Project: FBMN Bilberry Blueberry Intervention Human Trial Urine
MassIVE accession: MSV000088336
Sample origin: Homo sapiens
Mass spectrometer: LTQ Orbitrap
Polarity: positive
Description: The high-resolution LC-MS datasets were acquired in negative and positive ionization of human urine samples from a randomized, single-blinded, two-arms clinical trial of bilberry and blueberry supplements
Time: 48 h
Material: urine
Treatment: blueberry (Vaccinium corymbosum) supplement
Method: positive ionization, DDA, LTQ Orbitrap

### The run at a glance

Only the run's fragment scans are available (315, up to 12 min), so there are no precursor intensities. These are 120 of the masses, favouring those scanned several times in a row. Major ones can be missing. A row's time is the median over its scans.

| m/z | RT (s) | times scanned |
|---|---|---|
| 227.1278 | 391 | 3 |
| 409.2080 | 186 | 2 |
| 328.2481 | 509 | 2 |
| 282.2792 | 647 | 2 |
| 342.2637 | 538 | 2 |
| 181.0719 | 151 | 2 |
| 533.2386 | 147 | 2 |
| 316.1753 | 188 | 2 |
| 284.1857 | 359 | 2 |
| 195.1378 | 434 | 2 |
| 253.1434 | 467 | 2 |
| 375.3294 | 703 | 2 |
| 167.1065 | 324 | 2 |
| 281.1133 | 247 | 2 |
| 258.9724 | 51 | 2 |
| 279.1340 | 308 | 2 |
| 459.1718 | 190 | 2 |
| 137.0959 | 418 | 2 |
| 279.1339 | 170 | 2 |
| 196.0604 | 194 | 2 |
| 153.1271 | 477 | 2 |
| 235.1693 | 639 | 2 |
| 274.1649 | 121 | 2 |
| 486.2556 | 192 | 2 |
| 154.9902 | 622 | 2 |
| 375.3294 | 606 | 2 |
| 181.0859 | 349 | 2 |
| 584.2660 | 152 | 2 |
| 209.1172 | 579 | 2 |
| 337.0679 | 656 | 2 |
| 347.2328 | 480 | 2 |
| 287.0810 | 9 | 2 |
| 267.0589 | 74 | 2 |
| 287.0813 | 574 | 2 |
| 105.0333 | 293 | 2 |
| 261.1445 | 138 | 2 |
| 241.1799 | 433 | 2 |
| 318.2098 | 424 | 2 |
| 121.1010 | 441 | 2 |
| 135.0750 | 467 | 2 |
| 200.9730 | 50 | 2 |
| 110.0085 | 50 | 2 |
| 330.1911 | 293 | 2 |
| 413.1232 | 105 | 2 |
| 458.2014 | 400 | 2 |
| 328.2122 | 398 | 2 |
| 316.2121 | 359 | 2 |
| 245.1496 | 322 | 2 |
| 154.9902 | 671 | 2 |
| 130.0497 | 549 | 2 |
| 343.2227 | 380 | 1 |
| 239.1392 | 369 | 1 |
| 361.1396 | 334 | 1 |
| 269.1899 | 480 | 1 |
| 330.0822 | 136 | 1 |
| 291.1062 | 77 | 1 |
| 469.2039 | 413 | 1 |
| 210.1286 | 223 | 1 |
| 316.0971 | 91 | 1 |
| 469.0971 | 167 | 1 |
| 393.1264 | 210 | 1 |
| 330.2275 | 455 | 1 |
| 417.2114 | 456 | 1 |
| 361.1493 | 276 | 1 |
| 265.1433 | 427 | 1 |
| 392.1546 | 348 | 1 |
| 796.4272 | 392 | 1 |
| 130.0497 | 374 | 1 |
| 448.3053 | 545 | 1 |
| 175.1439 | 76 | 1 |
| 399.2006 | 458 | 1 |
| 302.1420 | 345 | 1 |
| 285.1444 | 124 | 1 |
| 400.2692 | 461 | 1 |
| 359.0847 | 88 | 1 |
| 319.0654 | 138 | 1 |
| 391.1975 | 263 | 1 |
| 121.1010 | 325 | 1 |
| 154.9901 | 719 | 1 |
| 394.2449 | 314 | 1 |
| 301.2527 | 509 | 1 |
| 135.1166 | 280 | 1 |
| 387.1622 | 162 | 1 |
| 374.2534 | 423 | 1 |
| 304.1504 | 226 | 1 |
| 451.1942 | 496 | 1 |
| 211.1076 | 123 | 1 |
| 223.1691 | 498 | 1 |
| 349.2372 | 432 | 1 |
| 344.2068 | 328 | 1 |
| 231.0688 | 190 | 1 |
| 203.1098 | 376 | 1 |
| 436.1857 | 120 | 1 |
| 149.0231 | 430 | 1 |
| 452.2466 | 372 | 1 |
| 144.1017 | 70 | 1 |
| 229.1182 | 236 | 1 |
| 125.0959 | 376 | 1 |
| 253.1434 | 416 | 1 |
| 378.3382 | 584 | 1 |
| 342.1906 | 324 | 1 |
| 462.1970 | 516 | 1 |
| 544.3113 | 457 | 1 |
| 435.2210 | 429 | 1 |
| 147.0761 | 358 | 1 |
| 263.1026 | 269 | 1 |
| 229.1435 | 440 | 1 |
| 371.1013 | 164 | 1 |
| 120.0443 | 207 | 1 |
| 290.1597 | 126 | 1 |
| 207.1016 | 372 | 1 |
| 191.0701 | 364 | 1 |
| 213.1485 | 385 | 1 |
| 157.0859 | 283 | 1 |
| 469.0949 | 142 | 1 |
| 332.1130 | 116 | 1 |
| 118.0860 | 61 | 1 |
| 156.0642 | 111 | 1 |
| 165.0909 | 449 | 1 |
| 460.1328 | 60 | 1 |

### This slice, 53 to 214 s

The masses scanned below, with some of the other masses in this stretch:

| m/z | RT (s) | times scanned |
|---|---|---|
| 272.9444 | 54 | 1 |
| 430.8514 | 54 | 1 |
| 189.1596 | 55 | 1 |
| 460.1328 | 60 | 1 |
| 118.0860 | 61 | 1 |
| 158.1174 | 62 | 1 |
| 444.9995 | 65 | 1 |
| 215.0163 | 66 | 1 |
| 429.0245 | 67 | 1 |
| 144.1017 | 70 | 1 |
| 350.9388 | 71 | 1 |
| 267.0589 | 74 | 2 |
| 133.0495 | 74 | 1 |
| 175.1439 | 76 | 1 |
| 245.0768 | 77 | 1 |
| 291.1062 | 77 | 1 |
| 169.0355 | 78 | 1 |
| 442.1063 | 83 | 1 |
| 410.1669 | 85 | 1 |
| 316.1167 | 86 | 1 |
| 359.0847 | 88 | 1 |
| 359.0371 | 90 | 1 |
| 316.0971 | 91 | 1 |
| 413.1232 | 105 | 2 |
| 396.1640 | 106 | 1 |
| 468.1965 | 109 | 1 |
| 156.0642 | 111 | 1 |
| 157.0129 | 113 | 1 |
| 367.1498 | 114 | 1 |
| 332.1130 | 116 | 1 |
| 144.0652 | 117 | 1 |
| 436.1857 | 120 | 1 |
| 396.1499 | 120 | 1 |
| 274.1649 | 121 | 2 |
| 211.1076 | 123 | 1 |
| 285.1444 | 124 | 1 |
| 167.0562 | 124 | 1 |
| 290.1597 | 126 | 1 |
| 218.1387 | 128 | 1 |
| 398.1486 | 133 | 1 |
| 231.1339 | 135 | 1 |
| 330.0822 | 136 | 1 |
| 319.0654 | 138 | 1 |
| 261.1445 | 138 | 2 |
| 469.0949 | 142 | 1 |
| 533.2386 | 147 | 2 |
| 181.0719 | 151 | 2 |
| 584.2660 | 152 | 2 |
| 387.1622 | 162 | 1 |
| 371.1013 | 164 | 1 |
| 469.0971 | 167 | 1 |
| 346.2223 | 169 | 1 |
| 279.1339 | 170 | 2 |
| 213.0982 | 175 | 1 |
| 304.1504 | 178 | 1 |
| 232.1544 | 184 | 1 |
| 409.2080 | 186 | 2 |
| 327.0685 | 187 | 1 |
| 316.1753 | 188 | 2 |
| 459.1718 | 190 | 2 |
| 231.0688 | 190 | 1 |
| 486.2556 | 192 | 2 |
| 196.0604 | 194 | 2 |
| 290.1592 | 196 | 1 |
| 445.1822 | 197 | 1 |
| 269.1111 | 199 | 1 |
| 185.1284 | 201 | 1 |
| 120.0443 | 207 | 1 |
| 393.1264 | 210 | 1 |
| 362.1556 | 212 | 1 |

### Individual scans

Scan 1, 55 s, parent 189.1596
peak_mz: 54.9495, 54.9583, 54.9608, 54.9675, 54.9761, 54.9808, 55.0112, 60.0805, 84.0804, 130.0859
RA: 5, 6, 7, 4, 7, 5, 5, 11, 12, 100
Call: Ion formula C9H21N2O2+; adduct and structure open. Estimated probability 1.00. Class: Carboxylic acids and derivatives.
Assigned peaks: 60.0805 C3H10N+; 84.0804 C5H10N+; 130.0859 C6H12NO2+

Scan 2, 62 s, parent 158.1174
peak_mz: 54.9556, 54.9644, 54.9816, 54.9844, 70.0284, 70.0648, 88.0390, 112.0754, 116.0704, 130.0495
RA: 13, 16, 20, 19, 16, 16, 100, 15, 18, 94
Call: Ion formula C8H16NO2+; adduct and structure open. Estimated probability 0.98.
Assigned peaks: 70.0284 C3H4NO+; 70.0648 C4H8N+; 88.0390 C3H6NO2+; 112.0754 C6H10NO+; 116.0704 C5H10NO2+

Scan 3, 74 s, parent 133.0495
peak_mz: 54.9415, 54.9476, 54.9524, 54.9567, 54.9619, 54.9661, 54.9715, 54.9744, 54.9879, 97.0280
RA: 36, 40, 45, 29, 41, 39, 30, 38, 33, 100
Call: Ion formula C5H9O4+; adduct and structure open. Much of the strong signal is not assigned to this ion.

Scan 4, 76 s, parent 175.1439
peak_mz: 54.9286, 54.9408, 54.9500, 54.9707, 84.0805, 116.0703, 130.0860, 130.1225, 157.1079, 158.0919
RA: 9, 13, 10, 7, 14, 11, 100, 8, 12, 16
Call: C8H19N2O2+; most likely C8H18N2O2 as [M+H]+. No structure assigned. Estimated probability 0.91.
Assigned peaks: 84.0805 C5H10N+; 116.0703 C5H10NO2+; 130.0860 C6H12NO2+; 130.1225 C7H16NO+

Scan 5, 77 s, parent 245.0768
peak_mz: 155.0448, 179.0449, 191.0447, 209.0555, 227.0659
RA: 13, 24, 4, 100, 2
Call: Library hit: Pseudouridine; C9H12N2O6; [M+H]+; O=c1[nH]cc(C2OC(CO)C(O)C2O)c(=O)[nH]1.
Assigned peaks: 155.0448 C6H7N2O3+; 179.0449 C8H7N2O3+; 191.0447 C9H7N2O3+; 209.0555 C9H9N2O4+; 227.0659 C9H11N2O5+

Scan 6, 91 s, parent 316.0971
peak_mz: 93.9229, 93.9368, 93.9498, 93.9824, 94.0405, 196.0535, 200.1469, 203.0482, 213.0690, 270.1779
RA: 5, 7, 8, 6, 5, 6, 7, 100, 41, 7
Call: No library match. Formula candidates: C20H14NO3+ 0.60.

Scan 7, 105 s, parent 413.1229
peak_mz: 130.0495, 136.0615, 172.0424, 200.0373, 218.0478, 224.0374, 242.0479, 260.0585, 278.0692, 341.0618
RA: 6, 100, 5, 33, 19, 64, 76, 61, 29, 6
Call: C15H21N6O6S+; most likely C15H20N6O6S as [M+H]+. No structure assigned. Estimated probability 0.98.
Assigned peaks: 130.0495 C5H8NO3+; 136.0615 C5H6N5+; 172.0424 C7H10NO2S+; 200.0373 C8H10NO3S+; 218.0478 C8H12NO4S+; 224.0374 C10H10NO3S+; 242.0479 C10H12NO4S+
Ranked candidates for C15H20N6O6S [M+H]+: CC(=O)NC(CSCC1OC(n2cnc3c(N)ncnc32)C(O)C1O)C(=O)O (in silico), p=0.19; something else, p=0.81

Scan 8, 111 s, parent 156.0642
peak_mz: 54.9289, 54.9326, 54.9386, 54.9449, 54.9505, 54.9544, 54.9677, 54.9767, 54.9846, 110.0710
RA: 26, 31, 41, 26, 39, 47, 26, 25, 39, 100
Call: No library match. No formula scored well.

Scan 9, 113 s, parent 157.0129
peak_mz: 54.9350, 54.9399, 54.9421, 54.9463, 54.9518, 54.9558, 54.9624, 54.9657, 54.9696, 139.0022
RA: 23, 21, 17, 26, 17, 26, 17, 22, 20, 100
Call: Ion formula C6H5O5+; adduct and structure open. Much of the strong signal is not assigned to this ion.

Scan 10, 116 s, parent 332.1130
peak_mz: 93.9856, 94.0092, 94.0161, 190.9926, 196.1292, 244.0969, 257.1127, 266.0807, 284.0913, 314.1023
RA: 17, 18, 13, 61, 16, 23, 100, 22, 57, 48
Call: Tentative composition C17H18NO6+. Another ion of the same compound would help confirm this. Much of the strong signal is not assigned to this ion.

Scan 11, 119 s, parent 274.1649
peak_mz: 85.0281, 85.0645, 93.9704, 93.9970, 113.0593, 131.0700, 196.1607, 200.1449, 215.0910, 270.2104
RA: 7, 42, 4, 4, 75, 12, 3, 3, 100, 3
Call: Tentative composition C13H24NO5+. A better scan would help confirm this. Estimated probability 0.69.
Assigned peaks: 85.0281 C4H5O2+; 85.0645 C5H9O+; 113.0593 C6H9O2+; 131.0700 C6H11O3+; 215.0910 C10H15O5+

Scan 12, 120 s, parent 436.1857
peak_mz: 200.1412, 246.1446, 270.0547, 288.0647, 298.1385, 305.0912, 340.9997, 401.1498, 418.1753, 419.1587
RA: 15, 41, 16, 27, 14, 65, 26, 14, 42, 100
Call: C16H30N5O7S+; most likely C16H29N5O7S as [M+H]+. No structure assigned. Estimated probability 0.94. Class: Polypeptides.
Assigned peaks: 246.1446 C10H20N3O4+; 270.0547 C12H14O5S+•; 288.0647 C10H14N3O5S+; 298.1385 C13H20N3O5+; 305.0912 C10H17N4O5S+; 418.1753 C16H28N5O6S+; 419.1587 C16H27N4O7S+
Ranked candidates for C16H29N5O7S [M+H]+: CC(C)CC(NC(=O)C(CC(N)=O)NC(=O)C(CO)NC(=O)C(N)CS)C(=O)O (in silico), p=0.06; CCC(C)C(NC(=O)C(CC(N)=O)NC(=O)C(CO)NC(=O)C(N)CS)C(=O)O (in silico), p=0.04; something else, p=0.90

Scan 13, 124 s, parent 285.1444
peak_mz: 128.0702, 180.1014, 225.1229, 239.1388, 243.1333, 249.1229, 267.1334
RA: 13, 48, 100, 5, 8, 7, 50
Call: C13H21N2O5+; most likely C13H20N2O5 as [M+H]+. No structure assigned. Estimated probability 0.87.
Assigned peaks: 128.0702 C6H10NO2+; 180.1014 C10H14NO2+; 225.1229 C11H17N2O3+; 239.1388 C12H19N2O3+; 243.1333 C11H19N2O4+; 249.1229 C13H17N2O3+; 267.1334 C13H19N2O4+

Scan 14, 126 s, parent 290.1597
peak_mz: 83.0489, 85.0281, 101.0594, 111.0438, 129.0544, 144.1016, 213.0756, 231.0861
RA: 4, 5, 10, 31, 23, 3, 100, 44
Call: Ion formula C13H24NO6+; adduct and structure open. Estimated probability 1.00.
Assigned peaks: 85.0281 C4H5O2+; 101.0594 C5H9O2+; 111.0438 C6H7O2+; 129.0544 C6H9O3+; 213.0756 C10H13O5+; 231.0861 C10H15O6+

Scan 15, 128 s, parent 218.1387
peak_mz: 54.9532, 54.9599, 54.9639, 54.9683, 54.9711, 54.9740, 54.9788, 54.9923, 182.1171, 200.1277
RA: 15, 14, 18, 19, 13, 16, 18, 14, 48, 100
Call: Ion formula C10H20NO4+; adduct and structure open. Much of the strong signal is not assigned to this ion.

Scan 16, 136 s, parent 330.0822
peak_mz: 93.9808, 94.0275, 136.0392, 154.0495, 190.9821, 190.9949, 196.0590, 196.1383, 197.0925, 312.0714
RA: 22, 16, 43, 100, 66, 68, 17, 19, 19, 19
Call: Tentative composition C13H16NO9+. Much of the strong signal is not assigned to this ion.

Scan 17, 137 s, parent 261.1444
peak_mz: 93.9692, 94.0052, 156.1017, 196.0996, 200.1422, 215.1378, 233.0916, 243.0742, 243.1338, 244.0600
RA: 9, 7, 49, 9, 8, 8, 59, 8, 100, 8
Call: C11H21N2O5+; most likely C11H20N2O5 as [M+H]+. No structure assigned. Estimated probability 0.82.
Assigned peaks: 156.1017 C8H14NO2+; 215.1378 C10H19N2O3+; 243.1338 C11H19N2O4+
Ranked candidates for C11H20N2O5 [M+H]+: pochonicine, CC(=O)NCC1C(O)C(O)C2C(O)CC(CO)N12, p=0.13; something else, p=0.87

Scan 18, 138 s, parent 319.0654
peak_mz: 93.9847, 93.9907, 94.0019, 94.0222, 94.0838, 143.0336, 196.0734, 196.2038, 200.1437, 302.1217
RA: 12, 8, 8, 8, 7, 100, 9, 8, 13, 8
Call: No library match. No formula scored well. Neutral losses: C6H8O6 to 143.0336.

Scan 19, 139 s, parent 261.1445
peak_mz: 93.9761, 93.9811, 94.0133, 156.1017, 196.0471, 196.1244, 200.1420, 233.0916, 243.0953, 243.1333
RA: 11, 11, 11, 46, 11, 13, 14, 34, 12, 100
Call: C11H21N2O5+; most likely C11H20N2O5 as [M+H]+. No structure assigned. Estimated probability 0.79.
Assigned peaks: 94.0133 CH4NO4+; 156.1017 C8H14NO2+; 243.1333 C11H19N2O4+
Ranked candidates for C11H20N2O5 [M+H]+: pochonicine, CC(=O)NCC1C(O)C(O)C2C(O)CC(CO)N12, p=0.06; 2-amino-6-(4-carboxybutanoylamino)hexanoic acid, NC(CCCCNC(=O)CCCC(=O)O)C(=O)O, p=0.04; something else, p=0.90

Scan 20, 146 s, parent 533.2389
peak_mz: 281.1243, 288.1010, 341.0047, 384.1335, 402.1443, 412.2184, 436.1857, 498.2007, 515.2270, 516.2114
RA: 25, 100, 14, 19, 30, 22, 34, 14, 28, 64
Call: C21H37N6O8S+; most likely C21H36N6O8S as [M+H]+. No structure assigned. Estimated probability 0.97.
Assigned peaks: 281.1243 C12H17N4O4+; 384.1335 C15H22N5O5S+; 412.2184 C18H30N5O6+; 436.1857 C16H30N5O7S+; 498.2007 C21H32N5O7S+; 515.2270 C21H35N6O7S+; 516.2114 C21H34N5O8S+

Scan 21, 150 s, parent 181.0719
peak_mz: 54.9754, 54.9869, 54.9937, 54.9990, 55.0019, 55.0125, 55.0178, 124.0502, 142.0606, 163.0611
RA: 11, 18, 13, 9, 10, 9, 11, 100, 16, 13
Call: C7H9N4O2+; most likely C7H8N4O2 as [M+H]+. No structure assigned. Estimated probability 0.98.
Assigned peaks: 55.0178 C3H3O+; 124.0502 C5H6N3O+; 142.0606 C5H8N3O2+; 163.0611 C7H7N4O+
Ranked candidates for C7H8N4O2 [M+H]+: Theophylline, Cn1c(=O)c2[nH]cnc2n(C)c1=O, p=0.35; 1,9-dimethyl-7H-purine-6,8-dione, Cn1cnc2c([nH]c(=O)n2C)c1=O, p=0.11; Cn1c2ncnc-2c(O)n(C)c1=O, p=0.11; Paraxanthine, Cn1c(O)nc2ncn(C)c2c1=O, p=0.07; something else, p=0.36

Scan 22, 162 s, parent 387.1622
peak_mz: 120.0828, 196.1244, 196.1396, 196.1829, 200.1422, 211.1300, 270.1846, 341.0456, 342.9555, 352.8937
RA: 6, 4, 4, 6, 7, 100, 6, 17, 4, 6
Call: Tentative composition C16H28NaO9+. Estimated probability 0.54.
Assigned peaks: 211.1300 C10H20NaO3+

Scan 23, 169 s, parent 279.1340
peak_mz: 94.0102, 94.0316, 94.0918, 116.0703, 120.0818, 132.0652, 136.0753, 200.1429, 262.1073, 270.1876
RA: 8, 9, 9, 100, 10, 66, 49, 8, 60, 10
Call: Tentatively tyrosyl-proline, NC(Cc1ccc(O)cc1)C(=O)N1CCCC1C(=O)O or a related isomer (C14H18N2O4, [M+H]+). Estimated probability 0.64. Class: Carboxylic acids and derivatives.
Assigned peaks: 116.0703 C5H10NO2+; 132.0652 C5H10NO3+; 136.0753 C8H10NO+; 262.1073 C14H16NO4+
Ranked candidates for C14H18N2O4 [M+H]+: tyrosyl-proline, NC(Cc1ccc(O)cc1)C(=O)N1CCCC1C(=O)O, p=0.21; something else, p=0.79

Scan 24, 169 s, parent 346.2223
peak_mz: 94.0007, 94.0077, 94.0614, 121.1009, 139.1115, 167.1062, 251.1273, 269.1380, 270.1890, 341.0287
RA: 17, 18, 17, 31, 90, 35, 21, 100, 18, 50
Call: Tentative composition C17H32NO6+. A better scan would help confirm this.

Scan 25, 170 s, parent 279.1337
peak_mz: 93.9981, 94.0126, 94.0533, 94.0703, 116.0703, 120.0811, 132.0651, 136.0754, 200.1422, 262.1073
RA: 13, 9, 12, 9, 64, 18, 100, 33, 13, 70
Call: C14H19N2O4+; most likely C14H18N2O4 as [M+H]+. No structure assigned. Estimated probability 0.81.
Assigned peaks: 94.0126 CH4NO4+; 94.0533 C5H6N2+•; 116.0703 C5H10NO2+; 120.0811 C8H10N+; 132.0651 C5H10NO3+; 136.0754 C8H10NO+; 262.1073 C14H16NO4+

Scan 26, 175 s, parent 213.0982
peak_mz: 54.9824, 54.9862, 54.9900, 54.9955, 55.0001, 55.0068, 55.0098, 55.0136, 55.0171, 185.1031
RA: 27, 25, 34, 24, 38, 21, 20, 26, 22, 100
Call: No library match. No formula scored well. Neutral losses: CO to 185.1031.

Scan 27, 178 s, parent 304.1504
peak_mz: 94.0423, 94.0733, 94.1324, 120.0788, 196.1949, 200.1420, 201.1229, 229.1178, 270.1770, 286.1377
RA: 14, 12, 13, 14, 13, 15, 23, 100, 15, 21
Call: Tentative composition C12H22N3O6+.

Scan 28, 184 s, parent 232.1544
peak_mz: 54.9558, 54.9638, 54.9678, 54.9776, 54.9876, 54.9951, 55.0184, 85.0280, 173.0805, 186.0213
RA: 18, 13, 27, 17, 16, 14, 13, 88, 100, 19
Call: Ion formula C11H22NO4+; adduct and structure open.

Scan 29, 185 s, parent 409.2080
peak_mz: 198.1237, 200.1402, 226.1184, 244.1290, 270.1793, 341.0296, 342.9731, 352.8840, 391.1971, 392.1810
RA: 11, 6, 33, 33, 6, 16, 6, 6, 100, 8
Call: Tentative composition C19H29N4O6+. Estimated probability 0.89.
Assigned peaks: 198.1237 C9H16N3O2+; 226.1184 C10H16N3O3+; 244.1290 C10H18N3O4+; 391.1971 C19H27N4O5+; 392.1810 C19H26N3O6+
Ranked candidates for C19H28N4O6 [M+H]+: Asp-Lys-Phe, NCCCCC(NC(=O)C(N)CC(=O)O)C(=O)NC(Cc1ccccc1)C(=O)O, p=0.10; Lys-Asp-Phe, NCCCCC(N)C(=O)NC(CC(=O)O)C(=O)NC(Cc1ccccc1)C(=O)O, p=0.05; something else, p=0.85

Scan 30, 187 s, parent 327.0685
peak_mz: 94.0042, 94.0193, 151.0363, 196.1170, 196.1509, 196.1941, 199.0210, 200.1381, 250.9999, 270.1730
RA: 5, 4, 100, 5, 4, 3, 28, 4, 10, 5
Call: Tentative composition C12H16NaO9+. A better scan would help confirm this. Estimated probability 0.79.
Assigned peaks: 151.0363 C6H8NaO3+; 199.0210 C6H8NaO6+

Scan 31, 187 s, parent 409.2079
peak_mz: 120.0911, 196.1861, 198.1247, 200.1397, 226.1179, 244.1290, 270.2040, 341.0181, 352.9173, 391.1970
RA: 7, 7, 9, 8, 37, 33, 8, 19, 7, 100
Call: Tentative composition C19H29N4O6+. Estimated probability 0.57.
Assigned peaks: 226.1179 C10H16N3O3+; 244.1290 C10H18N3O4+; 391.1970 C19H27N4O5+

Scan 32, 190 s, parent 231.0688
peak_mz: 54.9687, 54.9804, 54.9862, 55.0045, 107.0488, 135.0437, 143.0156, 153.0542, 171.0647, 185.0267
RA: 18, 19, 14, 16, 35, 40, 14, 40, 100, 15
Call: Tentative composition C10H15O4S+. The call may need more than this one scan. Estimated probability 0.63.
Assigned peaks: 107.0488 C7H7O+; 135.0437 C8H7O2+; 143.0156 C6H7O2S+; 153.0542 C8H9O3+; 171.0647 C8H11O4+; 185.0267 C8H9O3S+

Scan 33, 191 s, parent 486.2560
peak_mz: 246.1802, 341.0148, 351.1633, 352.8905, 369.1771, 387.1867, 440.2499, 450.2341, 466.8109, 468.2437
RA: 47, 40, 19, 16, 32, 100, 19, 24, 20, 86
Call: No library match. No formula scored well. Neutral losses: H2O to 468.2437, 2 H2O to 450.2341, CH2O2 to 440.2499.

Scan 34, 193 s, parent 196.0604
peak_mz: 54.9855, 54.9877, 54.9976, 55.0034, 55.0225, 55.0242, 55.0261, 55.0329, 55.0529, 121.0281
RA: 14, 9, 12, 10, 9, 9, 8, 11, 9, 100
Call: Ion formula C9H10NO4+; adduct and structure open. Estimated probability 0.99.
Assigned peaks: 121.0281 C7H5O2+

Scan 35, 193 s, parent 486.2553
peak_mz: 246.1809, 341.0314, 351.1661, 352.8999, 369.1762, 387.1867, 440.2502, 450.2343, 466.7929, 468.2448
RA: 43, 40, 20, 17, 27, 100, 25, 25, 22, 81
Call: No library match. No formula scored well. Neutral losses: H2O to 468.2448, 2 H2O to 450.2343, CH2O2 to 440.2502.

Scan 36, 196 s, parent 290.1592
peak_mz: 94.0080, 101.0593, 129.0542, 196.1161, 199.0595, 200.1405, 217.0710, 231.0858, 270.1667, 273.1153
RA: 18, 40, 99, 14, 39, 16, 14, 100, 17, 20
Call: Tentative composition C13H24NO6+. Estimated probability 0.87.
Assigned peaks: 101.0593 C5H9O2+; 129.0542 C6H9O3+; 217.0710 C9H13O6+; 231.0858 C10H15O6+

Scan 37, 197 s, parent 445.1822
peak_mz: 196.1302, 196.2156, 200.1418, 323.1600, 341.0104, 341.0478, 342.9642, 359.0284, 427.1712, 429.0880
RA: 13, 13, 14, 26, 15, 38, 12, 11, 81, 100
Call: Tentative composition C22H30NaO8+. A better scan would help confirm this. Much of the strong signal is not assigned to this ion.

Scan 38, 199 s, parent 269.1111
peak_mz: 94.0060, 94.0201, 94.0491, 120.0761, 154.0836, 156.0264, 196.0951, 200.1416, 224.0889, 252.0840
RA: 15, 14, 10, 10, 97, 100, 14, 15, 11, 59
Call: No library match. No formula scored well. Neutral losses: NH3 to 252.0840, CH3NO to 224.0889.

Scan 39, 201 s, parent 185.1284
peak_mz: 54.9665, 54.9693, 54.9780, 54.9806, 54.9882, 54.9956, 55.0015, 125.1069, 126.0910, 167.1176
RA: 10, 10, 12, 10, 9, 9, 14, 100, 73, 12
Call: C9H17N2O2+; most likely C9H16N2O2 as [M+H]+. No structure assigned. Estimated probability 0.97.
Assigned peaks: 125.1069 C7H13N2+; 126.0910 C7H12NO+; 167.1176 C9H15N2O+
Ranked candidates for C9H16N2O2 [M+H]+: N-[3-(2-oxopyrrolidin-1-yl)propyl]acetamide, CC(=O)NCCCN1CCCC1=O, p=0.45; something else, p=0.55

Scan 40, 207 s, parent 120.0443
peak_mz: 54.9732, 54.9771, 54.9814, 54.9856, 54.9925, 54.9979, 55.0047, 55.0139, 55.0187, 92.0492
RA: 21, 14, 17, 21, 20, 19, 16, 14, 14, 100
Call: C7H6NO+; most likely C7H5NO as [M+H]+. No structure assigned. Much of the strong signal is not assigned to this ion.

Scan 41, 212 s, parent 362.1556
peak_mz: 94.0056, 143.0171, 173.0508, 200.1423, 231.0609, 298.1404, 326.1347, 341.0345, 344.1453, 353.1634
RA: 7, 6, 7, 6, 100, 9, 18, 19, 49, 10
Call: Tentative composition C14H24N3O8+. Estimated probability 0.61.
Assigned peaks: 231.0609 C8H11N2O6+; 326.1347 C14H20N3O6+; 344.1453 C14H22N3O7+
Ranked candidates for C14H23N3O8 [M+H]+: Asp-Asp-Leu, CC(C)CC(NC(=O)C(CC(=O)O)NC(=O)C(N)CC(=O)O)C(=O)O, p=0.06; CCC(C)C(NC(=O)C(CC(C(=O)O)C(=O)O)NC(=O)CN)C(=O)O (in silico), p=0.03; CC(C)CC(NC(=O)C(CC(C(=O)O)C(=O)O)NC(=O)CN)C(=O)O (in silico), p=0.03; CCC(C)C(NC(=O)CNC(=O)C(N)CC(C(=O)O)C(=O)O)C(=O)O (in silico), p=0.03; CC(C)CC(NC(=O)CNC(=O)C(N)CC(C(=O)O)C(=O)O)C(=O)O (in silico), p=0.03; something else, p=0.82

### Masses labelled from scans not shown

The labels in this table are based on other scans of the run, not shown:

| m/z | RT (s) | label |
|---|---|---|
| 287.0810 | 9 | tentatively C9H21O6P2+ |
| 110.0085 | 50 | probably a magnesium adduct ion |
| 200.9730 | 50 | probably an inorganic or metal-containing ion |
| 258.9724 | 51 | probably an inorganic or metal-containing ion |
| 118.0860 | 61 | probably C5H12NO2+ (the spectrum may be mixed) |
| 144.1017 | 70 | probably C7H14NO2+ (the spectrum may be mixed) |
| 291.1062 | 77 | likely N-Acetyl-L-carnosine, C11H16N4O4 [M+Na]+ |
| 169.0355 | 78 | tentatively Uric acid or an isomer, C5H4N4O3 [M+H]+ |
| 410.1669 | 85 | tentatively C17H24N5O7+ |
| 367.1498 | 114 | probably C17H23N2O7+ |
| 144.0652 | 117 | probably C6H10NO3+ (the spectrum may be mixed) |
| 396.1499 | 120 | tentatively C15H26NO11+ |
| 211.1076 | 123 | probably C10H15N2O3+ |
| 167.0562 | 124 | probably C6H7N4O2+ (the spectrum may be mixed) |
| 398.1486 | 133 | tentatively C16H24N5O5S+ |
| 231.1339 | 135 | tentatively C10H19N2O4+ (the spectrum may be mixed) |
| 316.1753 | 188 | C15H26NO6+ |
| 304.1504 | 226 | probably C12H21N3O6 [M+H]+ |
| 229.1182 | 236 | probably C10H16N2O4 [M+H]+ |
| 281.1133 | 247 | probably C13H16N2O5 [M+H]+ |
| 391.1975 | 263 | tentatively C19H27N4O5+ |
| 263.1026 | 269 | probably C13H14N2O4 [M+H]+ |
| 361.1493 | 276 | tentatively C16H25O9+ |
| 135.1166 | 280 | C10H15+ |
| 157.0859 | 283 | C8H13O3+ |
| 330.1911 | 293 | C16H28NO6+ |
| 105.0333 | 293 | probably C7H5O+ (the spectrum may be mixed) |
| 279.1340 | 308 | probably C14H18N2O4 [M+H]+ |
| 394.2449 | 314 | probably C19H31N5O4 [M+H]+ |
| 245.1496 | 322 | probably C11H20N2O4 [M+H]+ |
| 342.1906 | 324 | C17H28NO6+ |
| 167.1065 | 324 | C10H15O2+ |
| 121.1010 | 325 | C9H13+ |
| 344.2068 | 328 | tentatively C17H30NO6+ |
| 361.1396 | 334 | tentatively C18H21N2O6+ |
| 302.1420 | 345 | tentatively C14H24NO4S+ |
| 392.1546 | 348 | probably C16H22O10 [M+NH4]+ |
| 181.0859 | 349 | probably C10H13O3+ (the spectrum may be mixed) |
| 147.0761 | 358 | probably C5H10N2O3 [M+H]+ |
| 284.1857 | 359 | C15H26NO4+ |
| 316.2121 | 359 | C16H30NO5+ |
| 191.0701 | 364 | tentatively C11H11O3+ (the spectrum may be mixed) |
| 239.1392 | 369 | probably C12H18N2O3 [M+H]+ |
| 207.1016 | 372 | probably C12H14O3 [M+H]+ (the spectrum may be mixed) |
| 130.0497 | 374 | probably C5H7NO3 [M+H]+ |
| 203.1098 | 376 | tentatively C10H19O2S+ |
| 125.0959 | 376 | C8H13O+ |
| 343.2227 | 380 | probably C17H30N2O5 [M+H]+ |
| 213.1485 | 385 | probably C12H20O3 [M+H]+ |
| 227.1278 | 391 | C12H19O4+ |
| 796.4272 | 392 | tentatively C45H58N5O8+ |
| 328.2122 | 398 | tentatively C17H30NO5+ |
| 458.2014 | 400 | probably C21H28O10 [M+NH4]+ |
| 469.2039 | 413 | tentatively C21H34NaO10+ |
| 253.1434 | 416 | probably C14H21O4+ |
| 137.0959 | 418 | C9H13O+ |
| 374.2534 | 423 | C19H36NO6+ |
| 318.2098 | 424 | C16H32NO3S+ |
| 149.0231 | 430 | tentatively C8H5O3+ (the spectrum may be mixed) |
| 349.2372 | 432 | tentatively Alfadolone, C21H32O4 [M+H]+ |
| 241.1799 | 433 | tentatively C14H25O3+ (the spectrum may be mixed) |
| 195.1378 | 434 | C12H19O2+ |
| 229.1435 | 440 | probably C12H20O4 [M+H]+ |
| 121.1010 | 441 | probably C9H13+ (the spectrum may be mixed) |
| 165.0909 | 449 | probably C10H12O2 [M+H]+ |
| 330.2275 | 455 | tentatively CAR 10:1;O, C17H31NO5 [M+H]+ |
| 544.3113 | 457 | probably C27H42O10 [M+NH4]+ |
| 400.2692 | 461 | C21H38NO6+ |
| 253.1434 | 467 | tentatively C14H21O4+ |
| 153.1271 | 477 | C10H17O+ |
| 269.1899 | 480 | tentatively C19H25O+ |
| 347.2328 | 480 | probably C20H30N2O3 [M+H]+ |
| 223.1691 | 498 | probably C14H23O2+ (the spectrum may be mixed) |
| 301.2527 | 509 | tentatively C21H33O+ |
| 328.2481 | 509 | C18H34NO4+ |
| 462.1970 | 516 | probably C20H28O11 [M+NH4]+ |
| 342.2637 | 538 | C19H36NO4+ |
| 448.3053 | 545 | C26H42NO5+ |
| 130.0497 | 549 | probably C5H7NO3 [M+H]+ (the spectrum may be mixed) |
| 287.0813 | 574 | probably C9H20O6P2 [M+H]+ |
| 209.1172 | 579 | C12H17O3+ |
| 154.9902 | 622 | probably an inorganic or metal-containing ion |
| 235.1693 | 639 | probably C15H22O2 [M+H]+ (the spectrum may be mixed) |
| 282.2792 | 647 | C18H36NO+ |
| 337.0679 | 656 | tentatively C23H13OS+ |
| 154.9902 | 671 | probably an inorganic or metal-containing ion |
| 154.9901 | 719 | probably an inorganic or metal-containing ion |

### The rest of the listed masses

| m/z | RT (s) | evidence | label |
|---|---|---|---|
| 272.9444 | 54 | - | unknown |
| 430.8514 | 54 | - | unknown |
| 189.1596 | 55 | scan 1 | C9H21N2O2+ |
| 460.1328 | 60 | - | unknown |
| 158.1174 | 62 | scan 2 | C8H16NO2+ |
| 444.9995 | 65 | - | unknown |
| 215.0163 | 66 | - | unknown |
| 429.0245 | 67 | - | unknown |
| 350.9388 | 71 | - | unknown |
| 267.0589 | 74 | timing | probably [M+Na]+ of the molecule that gives 245.0768 (putatively Pseudouridine) |
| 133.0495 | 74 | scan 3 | probably C5H9O4+ (the spectrum may be mixed) |
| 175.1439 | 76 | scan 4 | probably C8H18N2O2 [M+H]+ |
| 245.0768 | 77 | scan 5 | putatively Pseudouridine, C9H12N2O6 [M+H]+ |
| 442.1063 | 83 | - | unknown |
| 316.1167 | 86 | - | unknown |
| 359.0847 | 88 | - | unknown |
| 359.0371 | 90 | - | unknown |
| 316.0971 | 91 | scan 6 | unknown |
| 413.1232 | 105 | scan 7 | probably C15H20N6O6S [M+H]+ |
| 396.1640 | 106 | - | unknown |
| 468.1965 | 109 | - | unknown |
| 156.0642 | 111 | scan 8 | unknown |
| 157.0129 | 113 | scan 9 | probably C6H5O5+ (the spectrum may be mixed) |
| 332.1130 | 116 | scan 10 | tentatively C17H18NO6+ (the spectrum may be mixed) |
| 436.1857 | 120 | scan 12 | probably C16H29N5O7S [M+H]+ |
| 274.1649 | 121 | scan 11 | tentatively C13H24NO5+ |
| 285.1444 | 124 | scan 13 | probably C13H20N2O5 [M+H]+ |
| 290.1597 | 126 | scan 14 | C13H24NO6+ |
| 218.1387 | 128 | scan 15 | probably C10H20NO4+ (the spectrum may be mixed) |
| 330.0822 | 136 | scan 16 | tentatively C13H16NO9+ (the spectrum may be mixed) |
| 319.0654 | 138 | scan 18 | unknown |
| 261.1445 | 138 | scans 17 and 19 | probably C11H20N2O5 [M+H]+ |
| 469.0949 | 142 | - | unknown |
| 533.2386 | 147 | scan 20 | probably C21H36N6O8S [M+H]+ |
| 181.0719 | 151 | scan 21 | probably C7H8N4O2 [M+H]+ |
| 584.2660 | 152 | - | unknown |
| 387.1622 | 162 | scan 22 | tentatively C16H28NaO9+ |
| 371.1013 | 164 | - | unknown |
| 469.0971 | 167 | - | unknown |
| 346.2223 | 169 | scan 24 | tentatively C17H32NO6+ |
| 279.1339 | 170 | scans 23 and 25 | tentatively tyrosyl-proline or an isomer, C14H18N2O4 [M+H]+ |
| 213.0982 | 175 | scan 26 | unknown |
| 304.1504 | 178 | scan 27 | tentatively C12H22N3O6+ |
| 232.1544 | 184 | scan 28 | probably C11H22NO4+ |
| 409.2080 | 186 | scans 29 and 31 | tentatively C19H29N4O6+ |
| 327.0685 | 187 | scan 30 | tentatively C12H16NaO9+ |
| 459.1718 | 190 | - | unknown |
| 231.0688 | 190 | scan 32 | tentatively C10H15O4S+ |
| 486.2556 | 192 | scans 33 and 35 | unknown |
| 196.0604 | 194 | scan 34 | C9H10NO4+ |
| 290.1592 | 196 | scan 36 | tentatively C13H24NO6+ |
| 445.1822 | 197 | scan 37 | tentatively C22H30NaO8+ (the spectrum may be mixed) |
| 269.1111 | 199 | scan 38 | unknown |
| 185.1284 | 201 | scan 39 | probably C9H16N2O2 [M+H]+ |
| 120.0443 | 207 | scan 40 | probably C7H5NO [M+H]+ (the spectrum may be mixed) |
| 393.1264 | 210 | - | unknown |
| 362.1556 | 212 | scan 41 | tentatively C14H24N3O8+ |
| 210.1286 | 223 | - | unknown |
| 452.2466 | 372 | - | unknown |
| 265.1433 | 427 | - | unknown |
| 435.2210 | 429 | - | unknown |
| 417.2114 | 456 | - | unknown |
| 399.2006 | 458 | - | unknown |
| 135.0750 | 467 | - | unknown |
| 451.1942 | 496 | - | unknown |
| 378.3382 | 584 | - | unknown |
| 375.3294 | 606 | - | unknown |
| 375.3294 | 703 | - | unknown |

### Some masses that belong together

- At 77 s, 2 masses probably come from one molecule, putatively Pseudouridine (C9H12N2O6): 245.0768 [M+H]+ and 267.0589 [M+Na]+.